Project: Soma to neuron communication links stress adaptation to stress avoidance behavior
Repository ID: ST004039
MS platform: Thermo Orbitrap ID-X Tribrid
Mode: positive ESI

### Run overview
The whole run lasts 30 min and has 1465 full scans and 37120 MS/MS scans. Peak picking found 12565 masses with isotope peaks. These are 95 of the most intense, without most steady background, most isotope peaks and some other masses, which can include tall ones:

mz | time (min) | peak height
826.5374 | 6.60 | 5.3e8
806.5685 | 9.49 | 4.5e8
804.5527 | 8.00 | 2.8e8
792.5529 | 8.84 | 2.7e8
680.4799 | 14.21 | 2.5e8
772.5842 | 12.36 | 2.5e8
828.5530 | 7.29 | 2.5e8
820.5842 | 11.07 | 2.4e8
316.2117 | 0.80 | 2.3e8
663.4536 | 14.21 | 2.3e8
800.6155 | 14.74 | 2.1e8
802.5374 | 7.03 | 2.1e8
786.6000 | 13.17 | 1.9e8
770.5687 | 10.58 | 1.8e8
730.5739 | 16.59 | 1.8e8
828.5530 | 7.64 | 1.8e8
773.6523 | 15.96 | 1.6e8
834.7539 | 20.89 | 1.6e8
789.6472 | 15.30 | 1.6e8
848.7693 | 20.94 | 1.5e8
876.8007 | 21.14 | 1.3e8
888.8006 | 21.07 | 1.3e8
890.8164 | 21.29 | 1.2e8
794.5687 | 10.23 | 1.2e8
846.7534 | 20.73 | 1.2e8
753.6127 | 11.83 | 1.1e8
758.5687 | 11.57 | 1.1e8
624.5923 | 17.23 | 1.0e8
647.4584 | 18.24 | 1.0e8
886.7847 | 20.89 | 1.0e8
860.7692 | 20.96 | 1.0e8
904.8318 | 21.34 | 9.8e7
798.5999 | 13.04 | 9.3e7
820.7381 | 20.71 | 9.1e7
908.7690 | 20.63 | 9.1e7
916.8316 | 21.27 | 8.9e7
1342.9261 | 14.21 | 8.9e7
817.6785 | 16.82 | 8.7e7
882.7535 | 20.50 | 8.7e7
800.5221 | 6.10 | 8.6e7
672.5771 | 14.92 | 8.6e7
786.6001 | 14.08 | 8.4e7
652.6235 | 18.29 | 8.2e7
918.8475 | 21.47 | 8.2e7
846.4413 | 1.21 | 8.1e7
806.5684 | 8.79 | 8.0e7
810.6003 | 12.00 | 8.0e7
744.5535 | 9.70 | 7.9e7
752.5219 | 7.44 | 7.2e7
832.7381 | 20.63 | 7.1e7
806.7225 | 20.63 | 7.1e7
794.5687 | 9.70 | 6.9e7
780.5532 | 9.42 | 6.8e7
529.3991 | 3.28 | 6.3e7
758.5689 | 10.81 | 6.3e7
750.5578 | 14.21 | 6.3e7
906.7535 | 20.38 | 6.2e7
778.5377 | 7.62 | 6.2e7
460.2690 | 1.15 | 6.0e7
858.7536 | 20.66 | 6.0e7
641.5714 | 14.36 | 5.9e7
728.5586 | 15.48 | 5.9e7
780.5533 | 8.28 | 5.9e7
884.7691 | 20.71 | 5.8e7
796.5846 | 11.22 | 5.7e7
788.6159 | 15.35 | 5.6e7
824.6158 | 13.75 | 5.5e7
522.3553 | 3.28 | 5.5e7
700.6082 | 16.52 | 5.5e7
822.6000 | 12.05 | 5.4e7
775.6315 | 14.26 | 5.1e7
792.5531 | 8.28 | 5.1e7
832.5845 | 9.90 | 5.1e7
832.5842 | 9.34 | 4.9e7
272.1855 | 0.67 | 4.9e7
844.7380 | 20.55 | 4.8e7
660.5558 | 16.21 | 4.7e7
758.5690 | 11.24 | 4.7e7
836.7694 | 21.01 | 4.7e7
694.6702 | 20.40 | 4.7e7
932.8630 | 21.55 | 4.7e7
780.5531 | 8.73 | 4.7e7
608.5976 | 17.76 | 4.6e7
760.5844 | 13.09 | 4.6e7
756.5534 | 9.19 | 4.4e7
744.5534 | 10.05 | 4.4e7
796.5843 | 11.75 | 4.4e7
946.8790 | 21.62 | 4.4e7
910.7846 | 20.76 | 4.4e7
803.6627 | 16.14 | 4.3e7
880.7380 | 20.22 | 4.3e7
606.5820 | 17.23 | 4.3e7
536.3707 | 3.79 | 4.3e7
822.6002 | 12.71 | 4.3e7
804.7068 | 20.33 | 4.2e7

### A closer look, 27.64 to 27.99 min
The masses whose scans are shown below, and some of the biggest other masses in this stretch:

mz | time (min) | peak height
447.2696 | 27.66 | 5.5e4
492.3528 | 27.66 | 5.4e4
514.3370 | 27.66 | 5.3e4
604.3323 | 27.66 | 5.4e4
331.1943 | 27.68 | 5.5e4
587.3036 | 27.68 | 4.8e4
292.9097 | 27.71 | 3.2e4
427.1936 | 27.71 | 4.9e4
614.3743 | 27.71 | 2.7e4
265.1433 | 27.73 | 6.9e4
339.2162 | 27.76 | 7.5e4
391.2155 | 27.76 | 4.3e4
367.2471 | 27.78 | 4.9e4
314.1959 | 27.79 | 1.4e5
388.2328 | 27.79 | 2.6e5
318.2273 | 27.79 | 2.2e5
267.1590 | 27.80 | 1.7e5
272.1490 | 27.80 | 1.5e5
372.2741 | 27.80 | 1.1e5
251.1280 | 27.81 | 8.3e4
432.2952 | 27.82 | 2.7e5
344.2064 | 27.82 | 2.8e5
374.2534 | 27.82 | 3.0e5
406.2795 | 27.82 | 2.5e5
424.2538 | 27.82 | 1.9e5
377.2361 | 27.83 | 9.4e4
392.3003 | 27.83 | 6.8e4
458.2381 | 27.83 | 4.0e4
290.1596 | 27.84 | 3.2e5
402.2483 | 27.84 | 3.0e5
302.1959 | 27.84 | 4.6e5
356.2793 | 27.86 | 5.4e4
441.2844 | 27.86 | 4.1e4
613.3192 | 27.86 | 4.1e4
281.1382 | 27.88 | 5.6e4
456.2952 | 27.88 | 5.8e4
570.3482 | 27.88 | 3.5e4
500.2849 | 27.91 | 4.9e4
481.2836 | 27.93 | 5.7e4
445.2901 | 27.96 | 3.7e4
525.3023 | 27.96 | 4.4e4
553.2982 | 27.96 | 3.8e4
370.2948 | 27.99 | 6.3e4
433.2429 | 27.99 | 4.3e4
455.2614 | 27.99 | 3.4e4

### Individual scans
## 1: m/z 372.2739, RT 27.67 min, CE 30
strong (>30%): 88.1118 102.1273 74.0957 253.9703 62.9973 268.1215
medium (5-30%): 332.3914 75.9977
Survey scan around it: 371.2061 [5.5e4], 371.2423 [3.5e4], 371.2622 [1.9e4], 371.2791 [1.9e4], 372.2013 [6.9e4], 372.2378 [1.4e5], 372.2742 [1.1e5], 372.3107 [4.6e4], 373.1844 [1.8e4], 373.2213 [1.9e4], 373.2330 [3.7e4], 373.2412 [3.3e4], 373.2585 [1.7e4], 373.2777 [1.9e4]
Tentative composition C20H38NO5+. The spectrum may be mixed.
Structure candidates for C20H34O5 [M+NH4]+, most likely first:
- PGD1, CCCCCC(O)C=CC1C(=O)CC(O)C1CCCCCCC(=O)O 0.10
- other 0.90
Assigned peaks:
- 102.1273 C6H16N+
- 88.1118 C5H14N+
- 74.0957 C4H12N+

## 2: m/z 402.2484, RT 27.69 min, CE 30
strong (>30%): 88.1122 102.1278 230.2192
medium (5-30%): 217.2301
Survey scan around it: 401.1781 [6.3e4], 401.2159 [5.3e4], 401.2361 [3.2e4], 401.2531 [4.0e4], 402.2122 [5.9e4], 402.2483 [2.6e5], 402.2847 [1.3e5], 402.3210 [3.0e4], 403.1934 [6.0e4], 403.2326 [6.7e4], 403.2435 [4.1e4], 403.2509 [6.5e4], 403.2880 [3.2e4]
Tentative composition C20H36NO7+. A better scan would help confirm this.
Assigned peaks:
- 102.1278 C6H16N+
- 88.1122 C5H14N+

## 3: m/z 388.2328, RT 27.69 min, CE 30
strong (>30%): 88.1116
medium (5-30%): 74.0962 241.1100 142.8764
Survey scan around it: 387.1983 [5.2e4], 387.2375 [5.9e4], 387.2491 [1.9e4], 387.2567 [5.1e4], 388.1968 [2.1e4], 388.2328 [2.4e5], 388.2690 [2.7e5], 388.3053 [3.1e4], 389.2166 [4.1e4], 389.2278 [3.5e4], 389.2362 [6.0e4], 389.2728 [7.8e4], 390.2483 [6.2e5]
Tentative composition C19H34NO7+. A better scan would help confirm this. The spectrum may be mixed.
Assigned peaks:
- 88.1116 C5H14N+
- 74.0962 C4H12N+

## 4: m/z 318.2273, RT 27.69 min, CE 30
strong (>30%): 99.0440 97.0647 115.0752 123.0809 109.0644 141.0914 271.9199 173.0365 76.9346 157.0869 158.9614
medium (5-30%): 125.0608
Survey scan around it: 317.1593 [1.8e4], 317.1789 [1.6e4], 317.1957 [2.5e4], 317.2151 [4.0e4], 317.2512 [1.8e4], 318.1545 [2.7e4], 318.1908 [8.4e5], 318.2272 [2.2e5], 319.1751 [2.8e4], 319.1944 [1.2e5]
Tentative composition C16H32NO5+. A better scan would help confirm this. The spectrum may be mixed.
Assigned peaks:
- 141.0914 C8H13O2+
- 123.0809 C8H11O+
- 115.0752 C6H11O2+
- 109.0644 C7H9O+
- 99.0440 C5H7O2+
- 97.0647 C6H9O+

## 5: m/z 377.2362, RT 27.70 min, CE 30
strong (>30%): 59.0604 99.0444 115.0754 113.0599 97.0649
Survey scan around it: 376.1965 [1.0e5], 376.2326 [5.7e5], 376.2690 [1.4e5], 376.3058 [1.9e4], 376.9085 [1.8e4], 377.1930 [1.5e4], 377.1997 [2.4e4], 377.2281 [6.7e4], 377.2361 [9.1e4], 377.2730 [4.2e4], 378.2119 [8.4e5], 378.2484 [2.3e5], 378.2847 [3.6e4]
Tentative composition C18H34NO7+. The selected precursor is its M+1 isotope peak. The spectrum may be mixed.

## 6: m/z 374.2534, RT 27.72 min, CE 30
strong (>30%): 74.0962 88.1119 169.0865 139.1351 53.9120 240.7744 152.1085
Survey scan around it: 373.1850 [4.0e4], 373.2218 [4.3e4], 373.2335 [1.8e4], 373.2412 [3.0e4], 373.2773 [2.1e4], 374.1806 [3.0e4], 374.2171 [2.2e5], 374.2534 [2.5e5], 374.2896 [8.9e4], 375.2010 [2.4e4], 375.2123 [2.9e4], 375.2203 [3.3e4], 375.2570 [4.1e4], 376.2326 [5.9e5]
Tentative composition C19H36NO6+. A better scan would help confirm this. The spectrum may be mixed.
Assigned peaks:
- 169.0865 C9H13O3+
- 88.1119 C5H14N+
- 74.0962 C4H12N+

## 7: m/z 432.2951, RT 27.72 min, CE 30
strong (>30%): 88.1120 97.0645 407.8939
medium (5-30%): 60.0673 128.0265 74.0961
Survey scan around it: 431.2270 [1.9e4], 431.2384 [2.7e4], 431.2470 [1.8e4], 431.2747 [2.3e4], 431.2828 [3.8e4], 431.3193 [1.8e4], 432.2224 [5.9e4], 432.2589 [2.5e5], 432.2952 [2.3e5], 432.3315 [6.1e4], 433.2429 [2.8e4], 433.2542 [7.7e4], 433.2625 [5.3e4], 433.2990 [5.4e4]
Tentative composition C22H42NO7+. A better scan would help confirm this. The spectrum may be mixed.
Assigned peaks:
- 97.0645 C6H9O+
- 88.1120 C5H14N+
- 74.0961 C4H12N+

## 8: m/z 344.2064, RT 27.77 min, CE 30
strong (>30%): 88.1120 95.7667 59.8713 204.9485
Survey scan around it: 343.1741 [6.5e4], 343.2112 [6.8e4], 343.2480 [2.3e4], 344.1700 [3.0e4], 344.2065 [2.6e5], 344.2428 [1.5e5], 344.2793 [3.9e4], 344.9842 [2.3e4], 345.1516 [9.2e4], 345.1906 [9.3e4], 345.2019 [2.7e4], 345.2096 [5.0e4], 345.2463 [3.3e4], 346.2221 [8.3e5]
Tentative composition C17H30NO6+. A better scan would help confirm this. Some main peaks are unassigned, so the spectrum may be mixed.

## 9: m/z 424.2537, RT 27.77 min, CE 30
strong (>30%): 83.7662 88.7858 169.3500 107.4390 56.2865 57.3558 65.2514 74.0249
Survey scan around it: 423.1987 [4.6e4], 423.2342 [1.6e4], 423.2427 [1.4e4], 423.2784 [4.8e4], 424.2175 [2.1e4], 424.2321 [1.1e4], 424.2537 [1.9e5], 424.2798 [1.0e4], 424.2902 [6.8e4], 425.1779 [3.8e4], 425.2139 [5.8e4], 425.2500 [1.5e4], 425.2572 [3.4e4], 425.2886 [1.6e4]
Tentative composition C19H38NO9+. Another ion of the same compound would help confirm this. Some main peaks are unassigned, so the spectrum may be mixed.

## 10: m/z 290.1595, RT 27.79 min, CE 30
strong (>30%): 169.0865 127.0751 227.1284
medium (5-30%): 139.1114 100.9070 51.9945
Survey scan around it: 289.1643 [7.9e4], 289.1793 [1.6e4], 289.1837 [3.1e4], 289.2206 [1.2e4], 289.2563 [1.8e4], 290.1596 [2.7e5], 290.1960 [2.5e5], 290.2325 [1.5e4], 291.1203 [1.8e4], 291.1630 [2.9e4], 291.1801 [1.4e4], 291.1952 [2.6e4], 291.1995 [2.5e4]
Composition C13H24NO6+; not identified further.
Assigned peaks:
- 169.0865 C9H13O3+
- 139.1114 C9H15O+
- 127.0751 C7H11O2+
- 51.9945 C3O+•

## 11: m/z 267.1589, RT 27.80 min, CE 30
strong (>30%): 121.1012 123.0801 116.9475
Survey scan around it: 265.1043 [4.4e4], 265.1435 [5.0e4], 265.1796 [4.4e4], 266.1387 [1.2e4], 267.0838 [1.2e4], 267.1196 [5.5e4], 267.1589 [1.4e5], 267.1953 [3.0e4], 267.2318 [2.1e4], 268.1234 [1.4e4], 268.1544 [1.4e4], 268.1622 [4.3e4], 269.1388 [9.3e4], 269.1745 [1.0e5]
Composition C15H23O4+; not identified further.
Structure candidates for C15H22O4 [M+H]+, most likely first:
- CC(=O)C=CC12OC1(C)C(OC(C)=O)CCC2(C)C 0.12
- other 0.88
Assigned peaks:
- 123.0801 C8H11O+
- 121.1012 C9H13+

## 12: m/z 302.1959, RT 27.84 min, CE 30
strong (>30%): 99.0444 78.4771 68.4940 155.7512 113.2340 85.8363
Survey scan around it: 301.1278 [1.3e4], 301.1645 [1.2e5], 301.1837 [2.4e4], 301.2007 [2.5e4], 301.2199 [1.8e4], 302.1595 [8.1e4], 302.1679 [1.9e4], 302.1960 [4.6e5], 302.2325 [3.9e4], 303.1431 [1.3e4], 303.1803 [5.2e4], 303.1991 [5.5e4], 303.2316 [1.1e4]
Tentative composition C15H28NO5+. A better scan would help confirm this. Some main peaks are unassigned, so the spectrum may be mixed.

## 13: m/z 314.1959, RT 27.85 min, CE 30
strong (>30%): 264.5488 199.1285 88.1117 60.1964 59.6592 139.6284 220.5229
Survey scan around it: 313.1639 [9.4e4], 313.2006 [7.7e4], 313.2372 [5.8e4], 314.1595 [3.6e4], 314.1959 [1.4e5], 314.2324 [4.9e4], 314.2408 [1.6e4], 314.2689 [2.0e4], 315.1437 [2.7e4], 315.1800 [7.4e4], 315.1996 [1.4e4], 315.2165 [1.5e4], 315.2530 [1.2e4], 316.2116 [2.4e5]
Tentative composition C16H28NO5+. Another ion of the same compound would help confirm this. Some main peaks are unassigned, so the spectrum may be mixed.

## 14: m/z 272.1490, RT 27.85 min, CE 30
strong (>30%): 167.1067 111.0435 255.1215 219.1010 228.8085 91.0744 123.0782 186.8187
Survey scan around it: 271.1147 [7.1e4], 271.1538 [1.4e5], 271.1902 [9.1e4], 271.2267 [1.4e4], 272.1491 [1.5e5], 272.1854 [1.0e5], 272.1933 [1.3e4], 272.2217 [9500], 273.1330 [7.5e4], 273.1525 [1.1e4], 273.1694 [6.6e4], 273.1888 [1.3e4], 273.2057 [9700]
Ion C13H22NO5+, likely [M+NH4]+ of C13H18O5; structure open. A better scan would help confirm this.
Assigned peaks:
- 255.1215 C13H19O5+ (loss of NH3)
- 219.1010 C13H15O3+ (loss of 2 H2O + NH3)
- 167.1067 C10H15O2+
- 111.0435 C6H7O2+
- 91.0744 C4H11O2+

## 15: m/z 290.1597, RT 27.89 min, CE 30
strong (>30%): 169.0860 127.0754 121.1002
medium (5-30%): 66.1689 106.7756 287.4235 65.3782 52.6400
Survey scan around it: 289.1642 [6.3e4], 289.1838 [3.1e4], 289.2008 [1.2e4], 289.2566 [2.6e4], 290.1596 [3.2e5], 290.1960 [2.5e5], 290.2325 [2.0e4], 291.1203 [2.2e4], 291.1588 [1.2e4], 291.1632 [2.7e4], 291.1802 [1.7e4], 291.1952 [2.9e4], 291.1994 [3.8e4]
Tentative composition C13H24NO6+.
Assigned peaks:
- 169.0860 C9H13O3+
- 127.0754 C7H11O2+
- 121.1002 C9H13+

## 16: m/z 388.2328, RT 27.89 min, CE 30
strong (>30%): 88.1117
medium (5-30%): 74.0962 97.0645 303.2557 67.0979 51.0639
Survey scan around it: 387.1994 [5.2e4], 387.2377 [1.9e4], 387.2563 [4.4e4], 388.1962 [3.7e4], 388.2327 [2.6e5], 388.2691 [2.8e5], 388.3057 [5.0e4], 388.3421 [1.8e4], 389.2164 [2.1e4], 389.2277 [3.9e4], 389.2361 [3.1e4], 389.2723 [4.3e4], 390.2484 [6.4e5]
Tentative composition C19H34NO7+. A better scan would help confirm this. The spectrum may be mixed.
Assigned peaks:
- 97.0645 C6H9O+
- 88.1117 C5H14N+
- 74.0962 C4H12N+

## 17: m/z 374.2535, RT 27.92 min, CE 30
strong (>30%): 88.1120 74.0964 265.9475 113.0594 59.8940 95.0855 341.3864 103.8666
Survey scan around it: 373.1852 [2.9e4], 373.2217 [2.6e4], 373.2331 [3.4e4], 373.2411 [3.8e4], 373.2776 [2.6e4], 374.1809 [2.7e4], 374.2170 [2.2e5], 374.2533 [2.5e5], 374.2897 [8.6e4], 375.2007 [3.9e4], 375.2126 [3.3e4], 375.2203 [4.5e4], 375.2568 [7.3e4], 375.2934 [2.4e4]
Tentative composition C19H36NO6+. The spectrum may be mixed.
Assigned peaks:
- 113.0594 C6H9O2+
- 95.0855 C7H11+
- 88.1120 C5H14N+
- 74.0964 C4H12N+

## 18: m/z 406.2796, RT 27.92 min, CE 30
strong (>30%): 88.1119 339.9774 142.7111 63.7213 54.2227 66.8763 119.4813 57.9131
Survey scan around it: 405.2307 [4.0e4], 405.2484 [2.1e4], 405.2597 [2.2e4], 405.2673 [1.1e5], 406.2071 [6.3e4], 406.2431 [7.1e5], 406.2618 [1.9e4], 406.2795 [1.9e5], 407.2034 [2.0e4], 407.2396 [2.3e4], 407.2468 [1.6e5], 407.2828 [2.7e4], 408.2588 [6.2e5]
Tentative composition C20H40NO7+. A better scan would help confirm this. Some main peaks are unassigned, so the spectrum may be mixed. The spectrum may be mixed.

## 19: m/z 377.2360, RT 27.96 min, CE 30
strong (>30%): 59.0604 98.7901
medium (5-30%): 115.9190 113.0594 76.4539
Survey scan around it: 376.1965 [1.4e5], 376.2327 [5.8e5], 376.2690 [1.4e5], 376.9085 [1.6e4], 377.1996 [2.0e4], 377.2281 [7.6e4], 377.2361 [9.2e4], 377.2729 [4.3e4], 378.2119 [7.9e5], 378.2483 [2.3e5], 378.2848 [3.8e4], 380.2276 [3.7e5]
Tentative composition C18H34NO7+. The selected precursor is its M+1 isotope peak. The spectrum may be mixed.

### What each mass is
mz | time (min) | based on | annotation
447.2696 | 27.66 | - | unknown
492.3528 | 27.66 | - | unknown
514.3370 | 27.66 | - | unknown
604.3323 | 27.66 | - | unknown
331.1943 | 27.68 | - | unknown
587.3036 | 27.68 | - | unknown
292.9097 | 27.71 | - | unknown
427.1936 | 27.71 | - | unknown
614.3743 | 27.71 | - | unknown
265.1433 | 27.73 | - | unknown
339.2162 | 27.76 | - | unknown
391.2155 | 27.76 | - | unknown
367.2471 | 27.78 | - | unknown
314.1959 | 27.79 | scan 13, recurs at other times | tentatively C16H28NO5+ (the spectrum may be mixed) (perhaps background, or a peak's tail)
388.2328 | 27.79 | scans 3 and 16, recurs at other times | tentatively C19H34NO7+ (the spectrum may be mixed) (perhaps background, or a peak's tail)
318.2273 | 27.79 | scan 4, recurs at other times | tentatively C16H32NO5+ (the spectrum may be mixed) (perhaps background, or a peak's tail)
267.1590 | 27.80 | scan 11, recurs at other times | C15H23O4+ (perhaps background, or a peak's tail)
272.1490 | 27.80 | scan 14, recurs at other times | probably C13H18O5 [M+NH4]+ (perhaps background, or a peak's tail)
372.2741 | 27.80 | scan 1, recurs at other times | tentatively C20H38NO5+ (the spectrum may be mixed) (perhaps background, or a peak's tail)
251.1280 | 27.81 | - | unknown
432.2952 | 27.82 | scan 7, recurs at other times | tentatively C22H42NO7+ (the spectrum may be mixed) (perhaps background, or a peak's tail)
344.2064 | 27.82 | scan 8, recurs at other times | tentatively C17H30NO6+ (the spectrum may be mixed) (perhaps background, or a peak's tail)
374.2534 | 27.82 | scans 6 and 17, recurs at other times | tentatively C19H36NO6+ (the spectrum may be mixed) (perhaps background, or a peak's tail)
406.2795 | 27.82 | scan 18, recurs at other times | tentatively C20H40NO7+ (the spectrum may be mixed) (perhaps background, or a peak's tail)
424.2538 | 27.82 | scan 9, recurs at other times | tentatively C19H38NO9+ (the spectrum may be mixed) (perhaps background, or a peak's tail)
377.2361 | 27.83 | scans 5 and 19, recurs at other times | perhaps an isotope peak of C18H34NO7+ (perhaps background, or a peak's tail)
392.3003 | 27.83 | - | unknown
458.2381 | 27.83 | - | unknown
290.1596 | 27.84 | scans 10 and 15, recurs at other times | C13H24NO6+ (perhaps background, or a peak's tail)
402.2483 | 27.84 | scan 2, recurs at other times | tentatively C20H36NO7+ (perhaps background, or a peak's tail)
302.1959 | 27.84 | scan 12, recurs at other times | tentatively C15H28NO5+ (the spectrum may be mixed) (perhaps background, or a peak's tail)
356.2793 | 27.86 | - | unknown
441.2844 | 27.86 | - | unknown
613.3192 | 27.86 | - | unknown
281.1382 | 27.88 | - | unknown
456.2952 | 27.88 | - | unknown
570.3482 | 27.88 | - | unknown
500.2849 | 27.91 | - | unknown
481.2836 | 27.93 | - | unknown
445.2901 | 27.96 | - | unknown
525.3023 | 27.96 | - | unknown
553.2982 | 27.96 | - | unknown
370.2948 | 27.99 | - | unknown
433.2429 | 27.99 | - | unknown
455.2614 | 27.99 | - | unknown